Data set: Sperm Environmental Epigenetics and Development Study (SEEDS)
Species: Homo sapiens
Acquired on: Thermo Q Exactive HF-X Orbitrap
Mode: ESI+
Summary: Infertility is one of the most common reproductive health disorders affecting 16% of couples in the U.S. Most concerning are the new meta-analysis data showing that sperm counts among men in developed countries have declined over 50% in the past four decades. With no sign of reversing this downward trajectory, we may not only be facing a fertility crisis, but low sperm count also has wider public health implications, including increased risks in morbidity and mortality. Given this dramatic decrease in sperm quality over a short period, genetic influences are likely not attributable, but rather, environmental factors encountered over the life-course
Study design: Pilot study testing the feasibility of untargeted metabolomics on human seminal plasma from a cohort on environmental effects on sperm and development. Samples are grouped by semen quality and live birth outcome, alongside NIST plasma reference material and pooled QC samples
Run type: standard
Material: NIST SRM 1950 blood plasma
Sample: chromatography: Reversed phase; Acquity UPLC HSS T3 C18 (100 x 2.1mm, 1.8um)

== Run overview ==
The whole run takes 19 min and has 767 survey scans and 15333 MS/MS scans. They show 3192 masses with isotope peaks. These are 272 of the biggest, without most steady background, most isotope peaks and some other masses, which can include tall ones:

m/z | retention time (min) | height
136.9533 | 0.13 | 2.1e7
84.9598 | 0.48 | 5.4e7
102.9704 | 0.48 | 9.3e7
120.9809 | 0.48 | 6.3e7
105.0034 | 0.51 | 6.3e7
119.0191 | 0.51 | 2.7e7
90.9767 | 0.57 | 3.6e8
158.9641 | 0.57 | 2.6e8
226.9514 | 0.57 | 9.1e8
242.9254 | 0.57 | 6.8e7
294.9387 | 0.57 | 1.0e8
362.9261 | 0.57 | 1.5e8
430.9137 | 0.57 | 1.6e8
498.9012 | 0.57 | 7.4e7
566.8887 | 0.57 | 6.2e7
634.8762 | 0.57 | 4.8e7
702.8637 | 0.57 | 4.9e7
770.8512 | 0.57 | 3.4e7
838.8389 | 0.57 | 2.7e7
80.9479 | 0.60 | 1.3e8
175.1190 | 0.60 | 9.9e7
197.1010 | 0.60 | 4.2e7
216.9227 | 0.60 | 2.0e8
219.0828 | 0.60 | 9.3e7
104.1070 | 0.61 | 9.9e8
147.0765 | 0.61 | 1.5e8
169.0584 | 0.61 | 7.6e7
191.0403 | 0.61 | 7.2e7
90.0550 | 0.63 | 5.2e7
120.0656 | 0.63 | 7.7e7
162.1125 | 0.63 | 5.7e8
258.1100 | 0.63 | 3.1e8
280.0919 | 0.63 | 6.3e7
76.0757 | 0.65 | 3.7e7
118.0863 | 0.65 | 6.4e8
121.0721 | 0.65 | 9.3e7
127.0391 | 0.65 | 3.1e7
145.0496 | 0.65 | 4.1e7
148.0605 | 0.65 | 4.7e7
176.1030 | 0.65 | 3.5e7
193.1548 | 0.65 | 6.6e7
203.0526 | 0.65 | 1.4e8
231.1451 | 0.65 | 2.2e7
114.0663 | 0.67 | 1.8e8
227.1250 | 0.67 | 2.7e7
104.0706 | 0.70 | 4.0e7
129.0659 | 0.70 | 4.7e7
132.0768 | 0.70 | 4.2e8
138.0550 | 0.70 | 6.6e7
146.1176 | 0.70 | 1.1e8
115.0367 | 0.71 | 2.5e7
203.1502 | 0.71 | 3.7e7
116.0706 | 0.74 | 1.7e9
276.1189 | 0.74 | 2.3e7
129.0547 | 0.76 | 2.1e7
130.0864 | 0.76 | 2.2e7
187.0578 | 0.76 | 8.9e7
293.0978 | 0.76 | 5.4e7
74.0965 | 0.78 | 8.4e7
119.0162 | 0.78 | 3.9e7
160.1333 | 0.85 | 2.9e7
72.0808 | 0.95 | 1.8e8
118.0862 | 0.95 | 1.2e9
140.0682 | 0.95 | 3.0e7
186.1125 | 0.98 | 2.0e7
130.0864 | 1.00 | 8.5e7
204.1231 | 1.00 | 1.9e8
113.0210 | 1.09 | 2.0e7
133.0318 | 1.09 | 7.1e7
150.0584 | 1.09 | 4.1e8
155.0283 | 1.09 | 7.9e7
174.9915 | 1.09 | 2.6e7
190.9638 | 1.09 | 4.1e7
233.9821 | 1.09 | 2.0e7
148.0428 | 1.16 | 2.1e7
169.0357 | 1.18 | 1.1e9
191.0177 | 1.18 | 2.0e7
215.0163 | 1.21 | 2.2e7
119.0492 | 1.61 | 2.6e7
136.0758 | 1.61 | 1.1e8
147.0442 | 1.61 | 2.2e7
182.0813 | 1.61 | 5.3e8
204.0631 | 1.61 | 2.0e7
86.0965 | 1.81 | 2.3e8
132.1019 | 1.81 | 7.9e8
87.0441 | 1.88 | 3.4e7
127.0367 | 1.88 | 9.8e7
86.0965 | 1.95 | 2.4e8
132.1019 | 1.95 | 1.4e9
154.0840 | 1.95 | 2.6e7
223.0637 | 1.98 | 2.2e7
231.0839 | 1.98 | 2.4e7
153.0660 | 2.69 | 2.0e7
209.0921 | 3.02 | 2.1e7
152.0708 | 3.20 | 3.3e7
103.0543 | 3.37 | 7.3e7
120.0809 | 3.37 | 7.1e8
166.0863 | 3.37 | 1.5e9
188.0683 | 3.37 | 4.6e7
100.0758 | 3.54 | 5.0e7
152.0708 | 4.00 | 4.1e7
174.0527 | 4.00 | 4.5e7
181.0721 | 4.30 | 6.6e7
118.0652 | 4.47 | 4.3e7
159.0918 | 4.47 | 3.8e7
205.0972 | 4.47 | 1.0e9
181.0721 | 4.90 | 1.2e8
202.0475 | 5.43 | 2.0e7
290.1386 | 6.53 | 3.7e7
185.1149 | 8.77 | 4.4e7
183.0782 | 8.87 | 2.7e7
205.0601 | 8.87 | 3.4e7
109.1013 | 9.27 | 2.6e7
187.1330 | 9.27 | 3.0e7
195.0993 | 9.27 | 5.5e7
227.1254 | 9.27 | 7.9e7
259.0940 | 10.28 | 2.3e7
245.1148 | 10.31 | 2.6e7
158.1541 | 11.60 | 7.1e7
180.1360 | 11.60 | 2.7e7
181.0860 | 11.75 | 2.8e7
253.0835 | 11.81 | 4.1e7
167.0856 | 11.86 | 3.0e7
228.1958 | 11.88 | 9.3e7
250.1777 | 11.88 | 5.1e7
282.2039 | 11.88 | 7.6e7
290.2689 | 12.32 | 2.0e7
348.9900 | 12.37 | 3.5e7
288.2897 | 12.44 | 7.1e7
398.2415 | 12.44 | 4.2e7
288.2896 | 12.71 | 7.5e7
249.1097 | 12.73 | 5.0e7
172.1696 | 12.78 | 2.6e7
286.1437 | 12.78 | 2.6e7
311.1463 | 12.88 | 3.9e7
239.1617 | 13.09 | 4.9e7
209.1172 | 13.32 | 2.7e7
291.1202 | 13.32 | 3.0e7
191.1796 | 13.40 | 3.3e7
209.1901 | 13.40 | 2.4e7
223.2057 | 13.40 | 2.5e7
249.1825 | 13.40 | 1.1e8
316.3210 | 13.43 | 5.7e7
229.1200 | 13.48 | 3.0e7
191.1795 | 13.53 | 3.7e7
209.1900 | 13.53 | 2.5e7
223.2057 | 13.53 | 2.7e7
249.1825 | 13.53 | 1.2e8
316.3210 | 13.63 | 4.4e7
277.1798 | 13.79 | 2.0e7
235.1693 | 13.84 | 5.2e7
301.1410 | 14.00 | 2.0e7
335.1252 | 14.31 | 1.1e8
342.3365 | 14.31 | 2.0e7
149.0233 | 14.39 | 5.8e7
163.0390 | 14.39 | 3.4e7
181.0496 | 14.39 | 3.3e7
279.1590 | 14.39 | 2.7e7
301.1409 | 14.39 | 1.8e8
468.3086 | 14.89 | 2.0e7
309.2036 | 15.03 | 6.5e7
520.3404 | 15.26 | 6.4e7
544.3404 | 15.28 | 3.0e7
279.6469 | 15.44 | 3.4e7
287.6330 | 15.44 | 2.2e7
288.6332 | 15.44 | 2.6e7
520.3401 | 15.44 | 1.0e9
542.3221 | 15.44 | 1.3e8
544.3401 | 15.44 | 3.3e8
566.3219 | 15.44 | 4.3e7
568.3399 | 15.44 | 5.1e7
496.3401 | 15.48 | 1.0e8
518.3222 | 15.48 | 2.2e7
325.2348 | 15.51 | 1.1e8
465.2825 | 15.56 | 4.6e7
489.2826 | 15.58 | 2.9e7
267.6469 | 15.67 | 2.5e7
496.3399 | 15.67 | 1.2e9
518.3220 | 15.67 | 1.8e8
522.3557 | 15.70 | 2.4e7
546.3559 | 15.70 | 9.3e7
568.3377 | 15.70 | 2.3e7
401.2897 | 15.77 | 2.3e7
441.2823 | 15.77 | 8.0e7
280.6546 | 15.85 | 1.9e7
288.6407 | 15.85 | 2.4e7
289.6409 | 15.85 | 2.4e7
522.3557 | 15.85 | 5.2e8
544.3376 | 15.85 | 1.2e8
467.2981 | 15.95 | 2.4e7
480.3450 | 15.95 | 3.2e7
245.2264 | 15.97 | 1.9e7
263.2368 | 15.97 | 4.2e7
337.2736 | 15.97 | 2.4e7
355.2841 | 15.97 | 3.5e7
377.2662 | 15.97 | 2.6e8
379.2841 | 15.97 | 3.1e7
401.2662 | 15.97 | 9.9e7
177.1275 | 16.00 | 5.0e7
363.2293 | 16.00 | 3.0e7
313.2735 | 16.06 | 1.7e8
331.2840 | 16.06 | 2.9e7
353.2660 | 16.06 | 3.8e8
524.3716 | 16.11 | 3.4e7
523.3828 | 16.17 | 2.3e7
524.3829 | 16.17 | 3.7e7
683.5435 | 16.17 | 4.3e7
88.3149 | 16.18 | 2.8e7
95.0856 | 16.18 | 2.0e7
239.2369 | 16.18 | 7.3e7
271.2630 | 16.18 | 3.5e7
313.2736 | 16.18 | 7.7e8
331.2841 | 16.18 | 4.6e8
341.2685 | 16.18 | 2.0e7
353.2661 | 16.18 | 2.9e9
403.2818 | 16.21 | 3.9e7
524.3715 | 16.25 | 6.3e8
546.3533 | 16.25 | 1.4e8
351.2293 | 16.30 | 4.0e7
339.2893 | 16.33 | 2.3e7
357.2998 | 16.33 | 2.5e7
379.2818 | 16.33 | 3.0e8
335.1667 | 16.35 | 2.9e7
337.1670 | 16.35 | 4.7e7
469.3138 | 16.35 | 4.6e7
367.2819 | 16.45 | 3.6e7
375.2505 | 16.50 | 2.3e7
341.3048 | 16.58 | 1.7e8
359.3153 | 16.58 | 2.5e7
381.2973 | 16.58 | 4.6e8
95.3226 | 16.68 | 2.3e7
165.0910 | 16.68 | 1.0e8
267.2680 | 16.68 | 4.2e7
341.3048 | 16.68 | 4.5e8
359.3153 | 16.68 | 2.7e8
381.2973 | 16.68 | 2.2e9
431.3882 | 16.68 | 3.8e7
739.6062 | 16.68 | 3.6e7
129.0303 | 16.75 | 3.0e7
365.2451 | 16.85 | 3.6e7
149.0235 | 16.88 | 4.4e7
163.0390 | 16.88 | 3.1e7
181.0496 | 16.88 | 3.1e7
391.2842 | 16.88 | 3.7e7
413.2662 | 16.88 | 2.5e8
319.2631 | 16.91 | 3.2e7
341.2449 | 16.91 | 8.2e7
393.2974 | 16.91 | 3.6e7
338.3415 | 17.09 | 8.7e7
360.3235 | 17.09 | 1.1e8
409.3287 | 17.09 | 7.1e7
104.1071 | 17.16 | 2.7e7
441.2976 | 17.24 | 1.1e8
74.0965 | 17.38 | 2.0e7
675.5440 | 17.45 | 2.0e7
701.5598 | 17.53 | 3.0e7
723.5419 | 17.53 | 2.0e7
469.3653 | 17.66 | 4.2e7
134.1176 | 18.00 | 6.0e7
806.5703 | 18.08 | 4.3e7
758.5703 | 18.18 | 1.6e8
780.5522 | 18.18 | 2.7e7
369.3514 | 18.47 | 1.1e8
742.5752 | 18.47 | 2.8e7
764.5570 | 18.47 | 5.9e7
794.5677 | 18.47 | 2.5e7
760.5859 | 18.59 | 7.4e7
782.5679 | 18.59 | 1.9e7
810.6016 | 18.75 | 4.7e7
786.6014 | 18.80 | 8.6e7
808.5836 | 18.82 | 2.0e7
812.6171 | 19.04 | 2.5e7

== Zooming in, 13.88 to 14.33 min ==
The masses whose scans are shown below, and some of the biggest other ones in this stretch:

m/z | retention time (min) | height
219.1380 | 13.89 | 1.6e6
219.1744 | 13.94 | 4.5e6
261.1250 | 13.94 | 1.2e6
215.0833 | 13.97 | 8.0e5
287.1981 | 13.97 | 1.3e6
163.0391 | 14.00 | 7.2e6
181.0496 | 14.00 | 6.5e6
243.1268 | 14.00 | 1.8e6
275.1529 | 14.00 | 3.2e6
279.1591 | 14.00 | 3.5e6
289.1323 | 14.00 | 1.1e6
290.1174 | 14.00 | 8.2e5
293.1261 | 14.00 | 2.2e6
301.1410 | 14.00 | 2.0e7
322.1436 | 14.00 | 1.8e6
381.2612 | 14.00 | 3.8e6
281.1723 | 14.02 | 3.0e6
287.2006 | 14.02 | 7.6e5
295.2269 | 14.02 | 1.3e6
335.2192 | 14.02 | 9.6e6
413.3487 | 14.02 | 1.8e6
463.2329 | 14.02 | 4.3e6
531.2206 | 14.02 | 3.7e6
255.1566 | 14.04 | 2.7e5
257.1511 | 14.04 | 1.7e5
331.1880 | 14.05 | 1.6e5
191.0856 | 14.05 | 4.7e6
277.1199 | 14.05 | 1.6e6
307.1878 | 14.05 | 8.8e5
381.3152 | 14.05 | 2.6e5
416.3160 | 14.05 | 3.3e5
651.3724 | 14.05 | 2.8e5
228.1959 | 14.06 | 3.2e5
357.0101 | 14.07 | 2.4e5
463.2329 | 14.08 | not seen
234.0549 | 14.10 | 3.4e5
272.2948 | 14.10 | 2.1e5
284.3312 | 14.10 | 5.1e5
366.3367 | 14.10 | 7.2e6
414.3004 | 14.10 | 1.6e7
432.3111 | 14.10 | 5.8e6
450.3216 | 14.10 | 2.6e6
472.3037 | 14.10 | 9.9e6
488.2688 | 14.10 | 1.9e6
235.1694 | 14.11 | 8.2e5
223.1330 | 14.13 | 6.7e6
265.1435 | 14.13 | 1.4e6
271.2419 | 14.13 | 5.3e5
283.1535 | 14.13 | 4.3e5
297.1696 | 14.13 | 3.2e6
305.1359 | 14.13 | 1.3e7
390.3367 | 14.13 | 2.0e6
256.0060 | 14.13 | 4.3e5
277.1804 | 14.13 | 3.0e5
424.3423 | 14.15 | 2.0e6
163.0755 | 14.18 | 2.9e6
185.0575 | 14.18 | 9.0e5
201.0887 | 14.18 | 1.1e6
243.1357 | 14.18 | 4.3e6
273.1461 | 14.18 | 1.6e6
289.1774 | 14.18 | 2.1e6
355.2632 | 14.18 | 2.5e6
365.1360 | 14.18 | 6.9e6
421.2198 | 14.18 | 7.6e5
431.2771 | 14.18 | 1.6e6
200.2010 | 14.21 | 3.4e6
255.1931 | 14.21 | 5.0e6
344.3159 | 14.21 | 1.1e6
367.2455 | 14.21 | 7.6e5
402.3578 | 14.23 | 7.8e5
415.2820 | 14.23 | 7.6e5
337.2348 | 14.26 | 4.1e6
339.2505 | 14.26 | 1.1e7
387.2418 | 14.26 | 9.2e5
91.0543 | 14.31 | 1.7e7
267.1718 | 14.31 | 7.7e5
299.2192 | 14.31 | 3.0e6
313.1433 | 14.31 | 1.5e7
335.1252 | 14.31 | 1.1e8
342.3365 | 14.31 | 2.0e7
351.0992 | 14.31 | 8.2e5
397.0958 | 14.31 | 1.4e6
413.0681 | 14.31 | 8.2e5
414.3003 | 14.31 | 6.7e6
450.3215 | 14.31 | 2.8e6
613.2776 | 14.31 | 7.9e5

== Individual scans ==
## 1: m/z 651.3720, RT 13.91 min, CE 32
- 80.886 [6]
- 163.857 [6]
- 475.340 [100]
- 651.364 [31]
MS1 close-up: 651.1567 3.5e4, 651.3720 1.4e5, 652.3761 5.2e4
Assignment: Tentative composition C33H56NaO11+.
Fragment ions:
- 475.340 C27H48NaO5+
- 651.364 C33H56NaO11+ (precursor)

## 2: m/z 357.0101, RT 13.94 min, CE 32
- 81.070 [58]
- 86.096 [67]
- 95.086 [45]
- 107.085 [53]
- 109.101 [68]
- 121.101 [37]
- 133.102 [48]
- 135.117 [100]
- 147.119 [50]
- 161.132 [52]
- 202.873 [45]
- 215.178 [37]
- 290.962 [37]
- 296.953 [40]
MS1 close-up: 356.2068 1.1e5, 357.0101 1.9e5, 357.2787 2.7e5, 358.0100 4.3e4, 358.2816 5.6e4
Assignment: Reads as inorganic or metal-containing ion. A better scan would help confirm this. The spectrum may be mixed.

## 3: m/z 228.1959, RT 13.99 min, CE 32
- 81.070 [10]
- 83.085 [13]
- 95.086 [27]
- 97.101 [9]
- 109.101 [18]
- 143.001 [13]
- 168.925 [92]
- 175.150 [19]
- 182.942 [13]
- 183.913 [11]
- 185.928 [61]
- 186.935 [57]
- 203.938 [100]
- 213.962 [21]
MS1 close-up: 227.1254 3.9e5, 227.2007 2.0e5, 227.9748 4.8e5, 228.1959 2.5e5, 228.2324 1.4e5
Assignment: Tentative composition C13H26NO2+. This spectrum alone may not be enough to confirm it. Some main peaks are unassigned, so the spectrum may be mixed. The spectrum may be mixed.

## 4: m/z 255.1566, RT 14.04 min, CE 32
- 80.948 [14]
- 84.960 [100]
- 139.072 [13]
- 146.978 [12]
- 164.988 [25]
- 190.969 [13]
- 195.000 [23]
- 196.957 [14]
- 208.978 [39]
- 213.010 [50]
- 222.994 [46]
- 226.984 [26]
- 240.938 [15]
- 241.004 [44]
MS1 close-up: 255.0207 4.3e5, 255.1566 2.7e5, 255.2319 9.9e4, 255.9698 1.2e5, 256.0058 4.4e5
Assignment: Formula: undetermined. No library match. The spectrum may be mixed.

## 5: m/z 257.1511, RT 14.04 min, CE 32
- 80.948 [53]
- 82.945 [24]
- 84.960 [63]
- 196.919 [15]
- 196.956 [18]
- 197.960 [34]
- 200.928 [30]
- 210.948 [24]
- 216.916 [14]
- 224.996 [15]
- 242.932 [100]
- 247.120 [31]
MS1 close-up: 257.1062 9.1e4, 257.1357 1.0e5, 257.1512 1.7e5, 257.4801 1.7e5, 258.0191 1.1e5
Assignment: Reads as inorganic or metal-containing ion. The spectrum may be mixed.

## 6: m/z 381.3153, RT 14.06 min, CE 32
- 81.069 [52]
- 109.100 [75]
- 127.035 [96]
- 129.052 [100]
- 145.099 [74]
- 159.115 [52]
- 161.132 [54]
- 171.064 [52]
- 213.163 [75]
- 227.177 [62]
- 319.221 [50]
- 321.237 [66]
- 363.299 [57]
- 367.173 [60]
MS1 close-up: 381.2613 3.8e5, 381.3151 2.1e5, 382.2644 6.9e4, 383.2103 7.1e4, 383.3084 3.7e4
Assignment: The ion is C27H41O+. Another ion of the same compound would help confirm this. The spectrum may be mixed.

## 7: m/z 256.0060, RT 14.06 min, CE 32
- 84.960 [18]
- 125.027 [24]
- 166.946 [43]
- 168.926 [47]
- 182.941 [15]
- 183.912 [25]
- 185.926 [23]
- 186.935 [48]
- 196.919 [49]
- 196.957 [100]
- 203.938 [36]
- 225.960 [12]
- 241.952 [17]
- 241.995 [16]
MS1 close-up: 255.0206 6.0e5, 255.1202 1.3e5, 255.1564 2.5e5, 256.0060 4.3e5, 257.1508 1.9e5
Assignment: Reads as inorganic or metal-containing ion.

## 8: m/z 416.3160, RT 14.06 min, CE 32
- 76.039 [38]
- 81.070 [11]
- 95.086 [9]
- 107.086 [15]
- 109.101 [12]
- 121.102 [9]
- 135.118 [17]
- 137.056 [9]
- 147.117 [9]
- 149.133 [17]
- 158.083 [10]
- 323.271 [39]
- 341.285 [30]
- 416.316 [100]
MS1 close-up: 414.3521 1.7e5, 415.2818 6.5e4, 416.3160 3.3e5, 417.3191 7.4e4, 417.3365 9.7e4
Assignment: The ion is C26H42NO3+. Class: Steroids and steroid derivatives.
Fragment ions:
- 76.039 C2H6NO2+
- 81.070 C6H9+
- 95.086 C7H11+
- 107.086 C8H11+
- 109.101 C8H13+
- 121.102 C9H13+
- 135.118 C10H15+
- 147.117 C11H15+
- 149.133 C11H17+
- 416.316 C26H42NO3+ (precursor)

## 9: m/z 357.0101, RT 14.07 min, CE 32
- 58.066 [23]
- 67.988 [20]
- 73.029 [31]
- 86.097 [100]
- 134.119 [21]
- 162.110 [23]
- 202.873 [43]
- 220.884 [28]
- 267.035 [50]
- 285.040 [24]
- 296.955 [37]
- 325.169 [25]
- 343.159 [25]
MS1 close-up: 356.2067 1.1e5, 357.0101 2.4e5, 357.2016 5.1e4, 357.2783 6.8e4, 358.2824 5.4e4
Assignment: Reads as inorganic or metal-containing ion. A better scan would help confirm this.

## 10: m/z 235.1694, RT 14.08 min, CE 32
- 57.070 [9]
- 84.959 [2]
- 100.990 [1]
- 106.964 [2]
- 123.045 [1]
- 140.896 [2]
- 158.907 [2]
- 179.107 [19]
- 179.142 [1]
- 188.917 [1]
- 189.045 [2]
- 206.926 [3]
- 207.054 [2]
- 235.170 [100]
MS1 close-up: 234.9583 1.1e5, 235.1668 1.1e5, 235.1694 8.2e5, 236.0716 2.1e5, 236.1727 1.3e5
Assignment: The ion is C15H23O2+. A better scan would help confirm this.
Possible structures for C15H22O2 [M+H]+ (probability):
- Petasol, C=C(C)C1CC2(C)C(=CC1=O)CCC(O)C2C (0.13)
- 3,5-Ditert-butyl-4-hydroxybenzaldehyde, CC(C)(C)c1cc(C=O)cc(C(C)(C)C)c1O (0.05)
- other (0.82)
Fragment ions:
- 57.070 C4H9+
- 123.045 C7H7O2+
- 179.107 C11H15O2+ (loss of C4H8)
- 235.170 C15H23O2+ (precursor)

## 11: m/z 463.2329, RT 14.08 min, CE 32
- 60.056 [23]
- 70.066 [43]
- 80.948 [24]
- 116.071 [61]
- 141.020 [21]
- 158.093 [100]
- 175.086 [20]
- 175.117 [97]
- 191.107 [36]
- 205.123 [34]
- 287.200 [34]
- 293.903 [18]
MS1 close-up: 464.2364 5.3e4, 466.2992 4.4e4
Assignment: Losses from the precursor: C6H8O6 to 287.200. By mass alone: 116.071 C5H10NO2+. Formula: undetermined. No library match.

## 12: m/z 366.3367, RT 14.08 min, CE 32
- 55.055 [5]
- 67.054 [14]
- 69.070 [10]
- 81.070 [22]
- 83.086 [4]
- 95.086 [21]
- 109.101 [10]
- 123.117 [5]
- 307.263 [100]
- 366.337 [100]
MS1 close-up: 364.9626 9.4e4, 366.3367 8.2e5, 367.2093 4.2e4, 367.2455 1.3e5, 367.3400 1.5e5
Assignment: A weak lead: FA 18:2 ester of choline, C23H44NO2, [M]+.
Fragment ions:
- 55.055 C4H7+
- 67.054 C5H7+
- 69.070 C5H9+
- 81.070 C6H9+
- 83.086 C6H11+
- 95.086 C7H11+
- 109.101 C8H13+
- 123.117 C9H15+
- 307.263 C20H35O2+ (loss of C3H9N)
- 366.337 C23H44NO2+ (precursor)

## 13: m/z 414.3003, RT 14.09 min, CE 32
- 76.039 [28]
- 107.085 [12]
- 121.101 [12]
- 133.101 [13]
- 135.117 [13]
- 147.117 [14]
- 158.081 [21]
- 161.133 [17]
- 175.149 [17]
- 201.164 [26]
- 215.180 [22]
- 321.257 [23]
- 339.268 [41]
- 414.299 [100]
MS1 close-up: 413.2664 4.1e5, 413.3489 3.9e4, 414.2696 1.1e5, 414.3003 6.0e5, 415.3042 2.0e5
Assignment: The ion is C26H40NO3+. Class: Steroids and steroid derivatives.
Fragment ions:
- 76.039 C2H6NO2+
- 107.085 C8H11+
- 121.101 C9H13+
- 133.101 C10H13+
- 135.117 C10H15+
- 147.117 C11H15+
- 158.081 C7H12NO3+
- 161.133 C12H17+
- 175.149 C13H19+
- 201.164 C15H21+
- 215.180 C16H23+
- 321.257 C24H33+ (loss of C2H7NO3)
- 339.268 C24H35O+ (loss of C2H5NO2)
- 414.299 C26H40NO3+ (precursor)

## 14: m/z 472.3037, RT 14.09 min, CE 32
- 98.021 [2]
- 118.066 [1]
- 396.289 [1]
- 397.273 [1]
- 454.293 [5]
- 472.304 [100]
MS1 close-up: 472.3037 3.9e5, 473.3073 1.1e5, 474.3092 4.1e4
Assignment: Tentatively glycodeoxycholic acid, CC(CCC(=O)NCC(=O)O)C1CCC2C3CCC4CC(O)CCC4(C)C3CC(O)C12C (C26H43NO5, [M+Na]+). Class: Steroids and steroid derivatives.
Possible structures for C26H43NO5 [M+Na]+ (probability):
- glycodeoxycholic acid, CC(CCC(=O)NCC(=O)O)C1CCC2C3CCC4CC(O)CCC4(C)C3CC(O)C12C (0.55)
- Glycoursodeoxycholic acid, CC(CCC(=O)NCC(=O)O)C1CCC2C3C(O)CC4CC(O)CCC4(C)C3CCC12C (0.07)
- Glycohyodeoxycholic acid, CC(CCC(=O)NCC(=O)O)C1CCC2C3CC(O)C4CC(O)CCC4(C)C3CCC12C (0.04)
- other (0.34)
Fragment ions:
- 98.021 C2H5NNaO2+
- 118.066 C8H8N+
- 396.289 C26H38NO2+
- 397.273 C24H38NaO3+ (loss of C2H5NO2)
- 454.293 C26H41NNaO4+ (loss of H2O)
- 472.304 C26H43NNaO5+ (precursor)

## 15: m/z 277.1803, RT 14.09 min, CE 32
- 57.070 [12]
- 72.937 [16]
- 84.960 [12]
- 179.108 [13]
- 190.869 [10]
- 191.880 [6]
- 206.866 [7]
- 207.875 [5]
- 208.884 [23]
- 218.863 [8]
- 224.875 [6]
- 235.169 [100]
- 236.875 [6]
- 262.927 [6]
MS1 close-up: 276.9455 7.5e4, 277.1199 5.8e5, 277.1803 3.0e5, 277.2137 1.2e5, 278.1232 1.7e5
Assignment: Losses from the precursor: C2H2O to 235.169. By mass alone: 57.070 C4H9+. Formula candidates: C17H25O3+ 0.14. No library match. The spectrum may be mixed.

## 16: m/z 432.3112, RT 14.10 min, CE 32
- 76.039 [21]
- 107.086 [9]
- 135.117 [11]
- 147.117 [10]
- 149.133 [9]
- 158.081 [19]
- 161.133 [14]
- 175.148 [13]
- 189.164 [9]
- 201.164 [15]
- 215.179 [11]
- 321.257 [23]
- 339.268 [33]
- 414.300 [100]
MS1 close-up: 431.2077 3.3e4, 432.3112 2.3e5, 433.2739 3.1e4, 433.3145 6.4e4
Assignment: Level 2: Glycoursodeoxycholic acid | C26H43NO5 | [M+H-H2O]+ | C1CC2(C)C(C(C)CCC(=O)NCC(=O)O)CCC2C2C(O)CC3CC(O)CCC3(C)C12. (Lipids and lipid-like molecules > Steroids and steroid derivatives).
Fragment ions:
- 76.039 C2H6NO2+
- 107.086 C8H11+
- 135.117 C10H15+
- 147.117 C11H15+
- 149.133 C11H17+
- 158.081 C7H12NO3+ (piece *C(C)CCC(=O)NCC(=O)O)
- 161.133 C12H17+
- 175.148 C13H19+
- 189.164 C14H21+
- 201.164 C15H21+
- 215.179 C16H23+
- 321.257 C24H33+
- 339.268 C24H35O+ (loss of C2H7NO3)
- 414.300 C26H40NO3+ (loss of H2O)

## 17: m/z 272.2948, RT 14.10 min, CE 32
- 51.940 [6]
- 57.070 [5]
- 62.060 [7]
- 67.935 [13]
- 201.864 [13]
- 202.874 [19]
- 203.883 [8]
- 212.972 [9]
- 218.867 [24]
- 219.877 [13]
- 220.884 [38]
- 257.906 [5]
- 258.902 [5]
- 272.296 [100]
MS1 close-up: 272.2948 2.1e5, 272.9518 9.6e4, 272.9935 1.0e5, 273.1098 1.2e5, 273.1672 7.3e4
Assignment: Tentative composition C17H38NO+. This spectrum alone may not be enough to confirm it. Some main peaks are unassigned, so the spectrum may be mixed. The spectrum may be mixed.

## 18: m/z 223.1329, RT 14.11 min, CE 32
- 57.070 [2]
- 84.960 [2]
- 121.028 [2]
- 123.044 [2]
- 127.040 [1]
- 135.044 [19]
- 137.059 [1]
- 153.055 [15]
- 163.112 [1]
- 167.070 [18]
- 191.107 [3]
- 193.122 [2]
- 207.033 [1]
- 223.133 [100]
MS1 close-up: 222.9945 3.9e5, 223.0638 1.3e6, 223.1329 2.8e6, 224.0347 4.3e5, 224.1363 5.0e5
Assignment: The ion is C13H19O3+.
Fragment ions:
- 57.070 C4H9+
- 121.028 C7H5O2+
- 123.044 C7H7O2+
- 127.040 C6H7O3+ (loss of C7H12)
- 135.044 C8H7O2+ (loss of C5H12O)
- 137.059 C8H9O2+ (loss of C5H10O)
- 153.055 C8H9O3+ (loss of C5H10)
- 163.112 C11H15O+ (loss of C2H4O2)
- 167.070 C9H11O3+ (loss of C4H8)
- 191.107 C12H15O2+ (loss of CH4O)
- 193.122 C12H17O2+ (loss of CH2O)
- 223.133 C13H19O3+ (precursor)

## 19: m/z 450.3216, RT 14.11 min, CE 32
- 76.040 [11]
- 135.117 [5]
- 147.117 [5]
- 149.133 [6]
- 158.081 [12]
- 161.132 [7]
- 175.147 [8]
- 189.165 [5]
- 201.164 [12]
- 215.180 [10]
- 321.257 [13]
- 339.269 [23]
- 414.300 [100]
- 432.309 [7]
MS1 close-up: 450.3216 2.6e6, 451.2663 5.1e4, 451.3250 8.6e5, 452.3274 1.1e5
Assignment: Appears at about the same time as scan 16, and together they fit one molecule, C26H43NO5, as [M+H-H2O]+ there and [M+H]+ here. Glycoursodeoxycholic acid, C26H43NO5, [M+H]+, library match (level 2). SMILES CC(CCC(=O)NCC(=O)O)C1CCC2C3C(O)CC4CC(O)CCC4(C)C3CCC12C Ambiguous: glycodeoxycholic acid (CC(CCC(=O)NCC(=O)O)C1CCC2C3CCC4CC(O)CCC4(C)C3CC(O)C12C) fits too.
Fragment ions:
- 76.040 C2H6NO2+
- 135.117 C10H15+
- 147.117 C11H15+
- 149.133 C11H17+
- 158.081 C7H12NO3+
- 161.132 C12H17+
- 175.147 C13H19+
- 189.165 C14H21+
- 201.164 C15H21+
- 215.180 C16H23+
- 339.269 C24H35O+
- 414.300 C26H40NO3+ (loss of 2 H2O)

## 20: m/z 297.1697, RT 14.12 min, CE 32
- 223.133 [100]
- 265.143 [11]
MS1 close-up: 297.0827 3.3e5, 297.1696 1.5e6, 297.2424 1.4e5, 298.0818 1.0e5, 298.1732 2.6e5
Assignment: C16H25O5+; most likely C16H24O5 as [M+H]+. No structure assigned.
Possible structures for C16H24O5 [M+H]+ (probability):
- CCCCCc1oc(CCC(=O)OC)c(C(=O)OC)c1C (0.31)
- CCCc1oc(CCC(=O)OC)c(C(=O)OC)c1CCC (0.09)
- methyl 3-(4-octyl-2,5-dioxofuran-3-yl)propanoate, CCCCCCCCC1=C(CCC(=O)OC)C(=O)OC1=O (0.09)
- other (0.51)
Fragment ions:
- 223.133 C13H19O3+ (loss of C3H6O2)

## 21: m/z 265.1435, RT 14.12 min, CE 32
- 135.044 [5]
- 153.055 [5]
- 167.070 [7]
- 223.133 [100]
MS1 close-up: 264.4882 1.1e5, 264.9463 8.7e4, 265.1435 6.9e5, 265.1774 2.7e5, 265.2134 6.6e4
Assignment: The ion is C15H21O4+.
Fragment ions:
- 135.044 C8H7O2+
- 153.055 C8H9O3+
- 167.070 C9H11O3+ (loss of C6H10O)
- 223.133 C13H19O3+ (loss of C2H2O)

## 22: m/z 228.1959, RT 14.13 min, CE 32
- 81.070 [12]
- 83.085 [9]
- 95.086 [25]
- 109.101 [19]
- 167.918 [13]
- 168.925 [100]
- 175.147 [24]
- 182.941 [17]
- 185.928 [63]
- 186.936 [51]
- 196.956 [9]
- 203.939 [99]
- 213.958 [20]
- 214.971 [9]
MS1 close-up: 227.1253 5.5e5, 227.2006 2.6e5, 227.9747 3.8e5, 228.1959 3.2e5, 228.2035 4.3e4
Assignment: Tentative composition C13H26NO2+. This spectrum alone may not be enough to confirm it. Some main peaks are unassigned, so the spectrum may be mixed. The spectrum may be mixed.

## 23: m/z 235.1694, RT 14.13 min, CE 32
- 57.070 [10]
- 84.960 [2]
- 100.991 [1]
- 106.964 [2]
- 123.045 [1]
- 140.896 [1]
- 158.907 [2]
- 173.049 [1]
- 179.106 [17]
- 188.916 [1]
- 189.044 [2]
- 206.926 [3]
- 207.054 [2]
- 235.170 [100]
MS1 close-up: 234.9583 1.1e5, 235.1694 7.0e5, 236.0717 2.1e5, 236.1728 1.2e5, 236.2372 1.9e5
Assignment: C15H23O2+; most likely C15H22O2 as [M+H]+. No structure assigned.
Possible structures for C15H22O2 [M+H]+ (probability):
- Petasol, C=C(C)C1CC2(C)C(=CC1=O)CCC(O)C2C (0.23)
- 3,5-Ditert-butyl-4-hydroxybenzaldehyde, CC(C)(C)c1cc(C=O)cc(C(C)(C)C)c1O (0.12)
- other (0.65)
Fragment ions:
- 57.070 C4H9+
- 123.045 C7H7O2+
- 179.106 C11H15O2+ (loss of C4H8)
- 235.170 C15H23O2+ (precursor)

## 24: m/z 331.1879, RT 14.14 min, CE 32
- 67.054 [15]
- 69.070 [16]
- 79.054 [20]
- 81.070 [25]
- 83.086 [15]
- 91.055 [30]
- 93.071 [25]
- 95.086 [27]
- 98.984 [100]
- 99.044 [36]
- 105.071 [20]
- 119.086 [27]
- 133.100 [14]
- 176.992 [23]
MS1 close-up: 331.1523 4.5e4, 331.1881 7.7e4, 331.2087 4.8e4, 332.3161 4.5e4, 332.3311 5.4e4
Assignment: Tentative composition C18H28NaO4+. The spectrum may be mixed.
Fragment ions:
- 67.054 C5H7+
- 69.070 C5H9+
- 79.054 C6H7+
- 81.070 C6H9+
- 83.086 C6H11+
- 91.055 C7H7+
- 93.071 C7H9+
- 95.086 C7H11+
- 99.044 C5H7O2+
- 105.071 C8H9+
- 119.086 C9H11+

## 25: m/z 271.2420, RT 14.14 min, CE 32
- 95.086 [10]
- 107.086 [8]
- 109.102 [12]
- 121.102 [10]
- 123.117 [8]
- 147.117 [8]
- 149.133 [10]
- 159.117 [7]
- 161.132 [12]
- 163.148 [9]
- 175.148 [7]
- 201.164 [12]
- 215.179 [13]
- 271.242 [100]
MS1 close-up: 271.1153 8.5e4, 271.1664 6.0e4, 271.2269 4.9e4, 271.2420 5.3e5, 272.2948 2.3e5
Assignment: The ion is C20H31+.
Fragment ions:
- 95.086 C7H11+
- 107.086 C8H11+
- 109.102 C8H13+
- 121.102 C9H13+
- 123.117 C9H15+
- 147.117 C11H15+
- 149.133 C11H17+
- 159.117 C12H15+
- 161.132 C12H17+
- 163.148 C12H19+
- 175.148 C13H19+ (loss of C7H12)
- 201.164 C15H21+ (loss of C5H10)
- 215.179 C16H23+ (loss of C4H8)
- 271.242 C20H31+ (precursor)

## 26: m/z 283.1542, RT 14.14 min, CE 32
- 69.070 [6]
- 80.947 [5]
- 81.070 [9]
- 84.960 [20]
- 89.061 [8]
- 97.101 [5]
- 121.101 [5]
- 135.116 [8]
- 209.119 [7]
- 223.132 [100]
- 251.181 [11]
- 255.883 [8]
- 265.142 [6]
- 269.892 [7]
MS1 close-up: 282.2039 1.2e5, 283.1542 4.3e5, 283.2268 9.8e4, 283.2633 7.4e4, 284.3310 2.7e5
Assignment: The ion is C15H23O5+. Another ion of the same compound would help confirm this.
Fragment ions:
- 69.070 C5H9+
- 81.070 C6H9+
- 89.061 C4H9O2+
- 97.101 C7H13+
- 121.101 C9H13+
- 135.116 C10H15+
- 223.132 C13H19O3+ (loss of C2H4O2)

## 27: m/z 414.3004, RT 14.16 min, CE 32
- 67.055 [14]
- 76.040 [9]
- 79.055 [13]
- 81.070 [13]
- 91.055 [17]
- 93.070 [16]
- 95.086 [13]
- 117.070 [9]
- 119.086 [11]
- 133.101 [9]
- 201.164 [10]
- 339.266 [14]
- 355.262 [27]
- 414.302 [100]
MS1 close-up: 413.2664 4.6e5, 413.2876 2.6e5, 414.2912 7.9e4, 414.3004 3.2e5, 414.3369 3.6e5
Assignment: Elutes with scan 16, and the two masses fit one molecule, C26H43NO5, as [M+H-H2O]+ there and [M+H-2H2O]+ here. That would make the ion C26H40NO3+.
Fragment ions:
- 67.055 C5H7+
- 76.040 C2H6NO2+
- 79.055 C6H7+
- 81.070 C6H9+
- 91.055 C7H7+
- 93.070 C7H9+
- 95.086 C7H11+
- 117.070 C9H9+
- 119.086 C9H11+
- 133.101 C10H13+
- 201.164 C15H21+
- 414.302 C26H40NO3+ (precursor)

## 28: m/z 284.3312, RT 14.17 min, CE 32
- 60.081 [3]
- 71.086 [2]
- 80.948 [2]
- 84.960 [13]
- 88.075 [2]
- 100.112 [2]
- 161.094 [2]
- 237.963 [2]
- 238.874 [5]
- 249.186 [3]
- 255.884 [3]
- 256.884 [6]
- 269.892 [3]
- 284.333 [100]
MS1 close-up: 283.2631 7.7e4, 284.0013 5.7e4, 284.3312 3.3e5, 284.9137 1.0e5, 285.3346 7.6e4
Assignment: By mass alone: 100.112 C6H14N+, 71.086 C5H11+, 60.081 C3H10N+. Formula: undetermined. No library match.

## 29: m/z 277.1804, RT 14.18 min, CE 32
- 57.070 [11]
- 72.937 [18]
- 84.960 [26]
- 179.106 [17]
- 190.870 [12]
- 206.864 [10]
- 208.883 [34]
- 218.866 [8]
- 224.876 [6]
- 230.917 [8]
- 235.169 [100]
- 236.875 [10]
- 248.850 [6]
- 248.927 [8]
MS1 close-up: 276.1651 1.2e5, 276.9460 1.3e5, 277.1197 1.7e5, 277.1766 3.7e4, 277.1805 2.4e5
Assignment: Losses from the precursor: C2H2O to 235.169. By mass alone: 57.070 C4H9+. Formula: undetermined. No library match. The spectrum may be mixed.

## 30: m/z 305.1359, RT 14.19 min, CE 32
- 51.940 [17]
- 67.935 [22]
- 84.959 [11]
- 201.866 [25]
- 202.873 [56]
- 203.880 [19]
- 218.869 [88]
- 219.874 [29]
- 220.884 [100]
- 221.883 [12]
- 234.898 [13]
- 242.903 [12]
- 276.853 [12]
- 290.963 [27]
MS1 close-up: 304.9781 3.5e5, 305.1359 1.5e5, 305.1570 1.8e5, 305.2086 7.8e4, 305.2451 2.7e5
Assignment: Comes out with scan 26, and together they fit one molecule, C15H22O5, as [M+H]+ there and [M+Na]+ here. The ion is then C15H22NaO5+.

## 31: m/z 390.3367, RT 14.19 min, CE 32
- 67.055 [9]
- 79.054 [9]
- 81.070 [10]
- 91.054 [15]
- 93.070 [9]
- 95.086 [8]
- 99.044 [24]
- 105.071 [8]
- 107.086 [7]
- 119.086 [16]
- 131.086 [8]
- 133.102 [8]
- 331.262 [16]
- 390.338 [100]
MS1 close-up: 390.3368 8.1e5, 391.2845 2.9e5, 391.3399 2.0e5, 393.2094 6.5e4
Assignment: Likely the lipid FA 20:4 ester of choline (C25H44NO2, [M]+).
Fragment ions:
- 67.055 C5H7+
- 79.054 C6H7+
- 81.070 C6H9+
- 91.054 C7H7+
- 93.070 C7H9+
- 95.086 C7H11+
- 99.044 C5H7O2+
- 105.071 C8H9+
- 107.086 C8H11+
- 119.086 C9H11+
- 131.086 C10H11+
- 133.102 C10H13+
- 390.338 C25H44NO2+ (precursor)

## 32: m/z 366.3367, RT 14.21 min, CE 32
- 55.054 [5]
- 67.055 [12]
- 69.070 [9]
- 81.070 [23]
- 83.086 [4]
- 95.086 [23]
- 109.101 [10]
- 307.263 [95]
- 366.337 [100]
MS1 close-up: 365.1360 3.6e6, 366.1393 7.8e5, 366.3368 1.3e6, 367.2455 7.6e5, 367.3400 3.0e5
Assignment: A weak lead: FA 18:2 ester of choline, C23H44NO2, [M]+.
Fragment ions:
- 55.054 C4H7+
- 67.055 C5H7+
- 69.070 C5H9+
- 81.070 C6H9+
- 83.086 C6H11+
- 95.086 C7H11+
- 109.101 C8H13+
- 307.263 C20H35O2+ (loss of C3H9N)
- 366.337 C23H44NO2+ (precursor)

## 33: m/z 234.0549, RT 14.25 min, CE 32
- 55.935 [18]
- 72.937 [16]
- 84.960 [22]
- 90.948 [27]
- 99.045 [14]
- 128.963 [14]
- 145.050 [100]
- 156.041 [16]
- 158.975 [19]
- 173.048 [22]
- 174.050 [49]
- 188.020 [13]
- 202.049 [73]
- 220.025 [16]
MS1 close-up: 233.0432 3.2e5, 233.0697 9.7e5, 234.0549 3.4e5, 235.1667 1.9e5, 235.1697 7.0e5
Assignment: By mass alone: 145.050 C6H9O4+. Formula: undetermined. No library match.

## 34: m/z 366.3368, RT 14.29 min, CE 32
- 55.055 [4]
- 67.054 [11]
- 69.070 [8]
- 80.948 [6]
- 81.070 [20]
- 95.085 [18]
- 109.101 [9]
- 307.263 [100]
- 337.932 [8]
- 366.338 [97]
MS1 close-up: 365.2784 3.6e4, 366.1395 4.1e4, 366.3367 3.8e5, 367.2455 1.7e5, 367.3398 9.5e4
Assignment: C23H44NO2+; most likely C23H44NO2 as [M]+. No structure assigned.
Fragment ions:
- 55.055 C4H7+
- 67.054 C5H7+
- 69.070 C5H9+
- 81.070 C6H9+
- 95.085 C7H11+
- 109.101 C8H13+
- 307.263 C20H35O2+ (loss of C3H9N)
- 366.338 C23H44NO2+ (precursor)

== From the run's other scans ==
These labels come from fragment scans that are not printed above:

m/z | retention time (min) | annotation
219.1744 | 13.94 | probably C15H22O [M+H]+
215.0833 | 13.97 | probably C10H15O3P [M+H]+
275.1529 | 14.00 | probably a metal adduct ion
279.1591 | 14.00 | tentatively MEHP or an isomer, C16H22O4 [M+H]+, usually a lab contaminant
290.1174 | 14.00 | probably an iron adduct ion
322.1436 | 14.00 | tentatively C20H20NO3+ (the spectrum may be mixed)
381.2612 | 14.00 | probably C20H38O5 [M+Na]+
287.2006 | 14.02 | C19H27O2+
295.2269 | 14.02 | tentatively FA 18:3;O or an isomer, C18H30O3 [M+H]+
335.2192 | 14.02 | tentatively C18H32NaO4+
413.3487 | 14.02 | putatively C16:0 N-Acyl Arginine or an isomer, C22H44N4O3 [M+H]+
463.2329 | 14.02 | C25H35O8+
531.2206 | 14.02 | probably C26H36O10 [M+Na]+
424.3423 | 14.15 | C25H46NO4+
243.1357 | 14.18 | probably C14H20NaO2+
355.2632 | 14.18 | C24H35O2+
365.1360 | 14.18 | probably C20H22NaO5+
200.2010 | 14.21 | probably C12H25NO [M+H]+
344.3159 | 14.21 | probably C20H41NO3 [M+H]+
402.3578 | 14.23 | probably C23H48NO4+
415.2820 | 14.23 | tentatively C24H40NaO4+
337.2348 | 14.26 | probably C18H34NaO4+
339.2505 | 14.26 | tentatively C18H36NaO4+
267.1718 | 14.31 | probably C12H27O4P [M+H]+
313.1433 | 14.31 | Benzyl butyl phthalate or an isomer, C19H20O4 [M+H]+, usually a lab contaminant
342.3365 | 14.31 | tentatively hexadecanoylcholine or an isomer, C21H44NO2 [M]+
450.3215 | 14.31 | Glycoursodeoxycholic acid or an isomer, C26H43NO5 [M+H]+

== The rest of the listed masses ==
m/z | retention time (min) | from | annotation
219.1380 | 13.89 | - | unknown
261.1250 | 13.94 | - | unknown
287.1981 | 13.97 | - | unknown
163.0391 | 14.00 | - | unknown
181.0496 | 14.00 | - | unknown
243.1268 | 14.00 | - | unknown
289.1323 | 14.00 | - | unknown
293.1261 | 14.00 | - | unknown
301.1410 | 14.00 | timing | probably [M+Na]+ of the molecule that gives 279.1591 (tentatively MEHP or an isomer), usually a lab contaminant
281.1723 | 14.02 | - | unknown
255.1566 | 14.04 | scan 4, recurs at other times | unknown (perhaps background, or a peak's tail)
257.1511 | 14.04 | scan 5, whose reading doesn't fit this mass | unknown
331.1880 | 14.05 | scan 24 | tentatively C18H28NaO4+ (the spectrum may be mixed)
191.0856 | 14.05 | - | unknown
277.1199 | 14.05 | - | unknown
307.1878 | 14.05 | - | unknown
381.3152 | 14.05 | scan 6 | probably C27H41O+ (the spectrum may be mixed)
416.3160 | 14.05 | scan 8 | C26H42NO3+
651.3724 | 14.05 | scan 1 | tentatively C33H56NaO11+
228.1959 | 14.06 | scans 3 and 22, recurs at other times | tentatively C13H26NO2+ (the spectrum may be mixed) (perhaps background, or a peak's tail)
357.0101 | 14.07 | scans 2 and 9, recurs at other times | probably an inorganic or metal-containing ion (perhaps background, or a peak's tail)
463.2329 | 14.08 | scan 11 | unknown
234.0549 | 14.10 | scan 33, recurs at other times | unknown (perhaps background, or a peak's tail)
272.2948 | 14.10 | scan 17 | tentatively C17H38NO+ (the spectrum may be mixed)
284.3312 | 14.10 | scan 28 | unknown
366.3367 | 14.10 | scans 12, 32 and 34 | tentatively FA 18:2 ester of choline, C23H44NO2 [M]+
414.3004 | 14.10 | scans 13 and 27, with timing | probably [M+H-2H2O]+ of the molecule that gives 450.3216 (putatively Glycoursodeoxycholic acid or an isomer)
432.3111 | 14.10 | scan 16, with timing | probably [M+H-H2O]+ of the molecule that gives 450.3216 (putatively Glycoursodeoxycholic acid or an isomer)
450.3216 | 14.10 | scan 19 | putatively Glycoursodeoxycholic acid or an isomer, C26H43NO5 [M+H]+
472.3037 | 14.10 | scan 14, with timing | tentatively glycodeoxycholic acid, C26H43NO5 [M+Na]+, though it may just be [M+Na]+ of the molecule that gives 450.3216 (putatively Glycoursodeoxycholic acid or an isomer)
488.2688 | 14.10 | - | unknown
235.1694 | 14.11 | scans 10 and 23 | probably C15H22O2 [M+H]+
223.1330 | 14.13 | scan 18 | C13H19O3+
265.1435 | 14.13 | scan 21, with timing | probably [M+H-H2O]+ of the molecule that gives 283.1535 (C15H22O5)
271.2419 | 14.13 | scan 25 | C20H31+
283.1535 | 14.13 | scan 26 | probably C15H23O5+, which with 305.1359 and 265.1435 fits [M+H]+ of C15H22O5
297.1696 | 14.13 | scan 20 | probably C16H24O5 [M+H]+
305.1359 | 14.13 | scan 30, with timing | probably [M+Na]+ of the molecule that gives 283.1535 (C15H22O5)
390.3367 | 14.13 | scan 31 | likely FA 20:4 ester of choline, C25H44NO2 [M]+
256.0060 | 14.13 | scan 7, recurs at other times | probably an inorganic or metal-containing ion (perhaps background, or a peak's tail)
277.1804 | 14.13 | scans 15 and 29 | unknown
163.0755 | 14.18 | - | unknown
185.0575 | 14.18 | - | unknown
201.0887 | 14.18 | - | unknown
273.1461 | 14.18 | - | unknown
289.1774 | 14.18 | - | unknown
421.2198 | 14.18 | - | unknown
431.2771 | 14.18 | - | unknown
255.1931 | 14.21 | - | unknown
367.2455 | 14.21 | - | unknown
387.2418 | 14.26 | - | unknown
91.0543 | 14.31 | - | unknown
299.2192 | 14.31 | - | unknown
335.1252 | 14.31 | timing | probably [M+Na]+ of the molecule that gives 313.1433 (Benzyl butyl phthalate or an isomer), usually a lab contaminant
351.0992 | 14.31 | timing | probably [M+K]+ of the molecule that gives 313.1433 (Benzyl butyl phthalate or an isomer), usually a lab contaminant
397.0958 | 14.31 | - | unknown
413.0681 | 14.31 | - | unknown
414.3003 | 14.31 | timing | probably [M+H-2H2O]+ of the molecule that gives 450.3215 (Glycoursodeoxycholic acid or an isomer)
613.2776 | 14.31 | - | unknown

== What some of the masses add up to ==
- At 14.00 min, 2 masses probably come from one molecule, tentatively MEHP or an isomer (C16H22O4), usually a lab contaminant: 279.1591 [M+H]+ and 301.1410 [M+Na]+.
- At 14.10 min, 3 masses probably come from one molecule, putatively Glycoursodeoxycholic acid or an isomer (C26H43NO5): 450.3216 [M+H]+, 432.3111 [M+H-H2O]+ and 414.3004 [M+H-2H2O]+.
- At 14.13 min, 3 masses probably come from one molecule, C15H22O5: 283.1535 [M+H]+, 305.1359 [M+Na]+ and 265.1435 [M+H-H2O]+.
- At 14.31 min, 3 masses probably come from one molecule, Benzyl butyl phthalate or an isomer (C19H20O4), usually a lab contaminant: 313.1433 [M+H]+, 335.1252 [M+Na]+ and 351.0992 [M+K]+.
- At 14.31 min, 2 masses probably come from one molecule, Glycoursodeoxycholic acid or an isomer (C26H43NO5): 450.3215 [M+H]+ and 414.3003 [M+H-2H2O]+.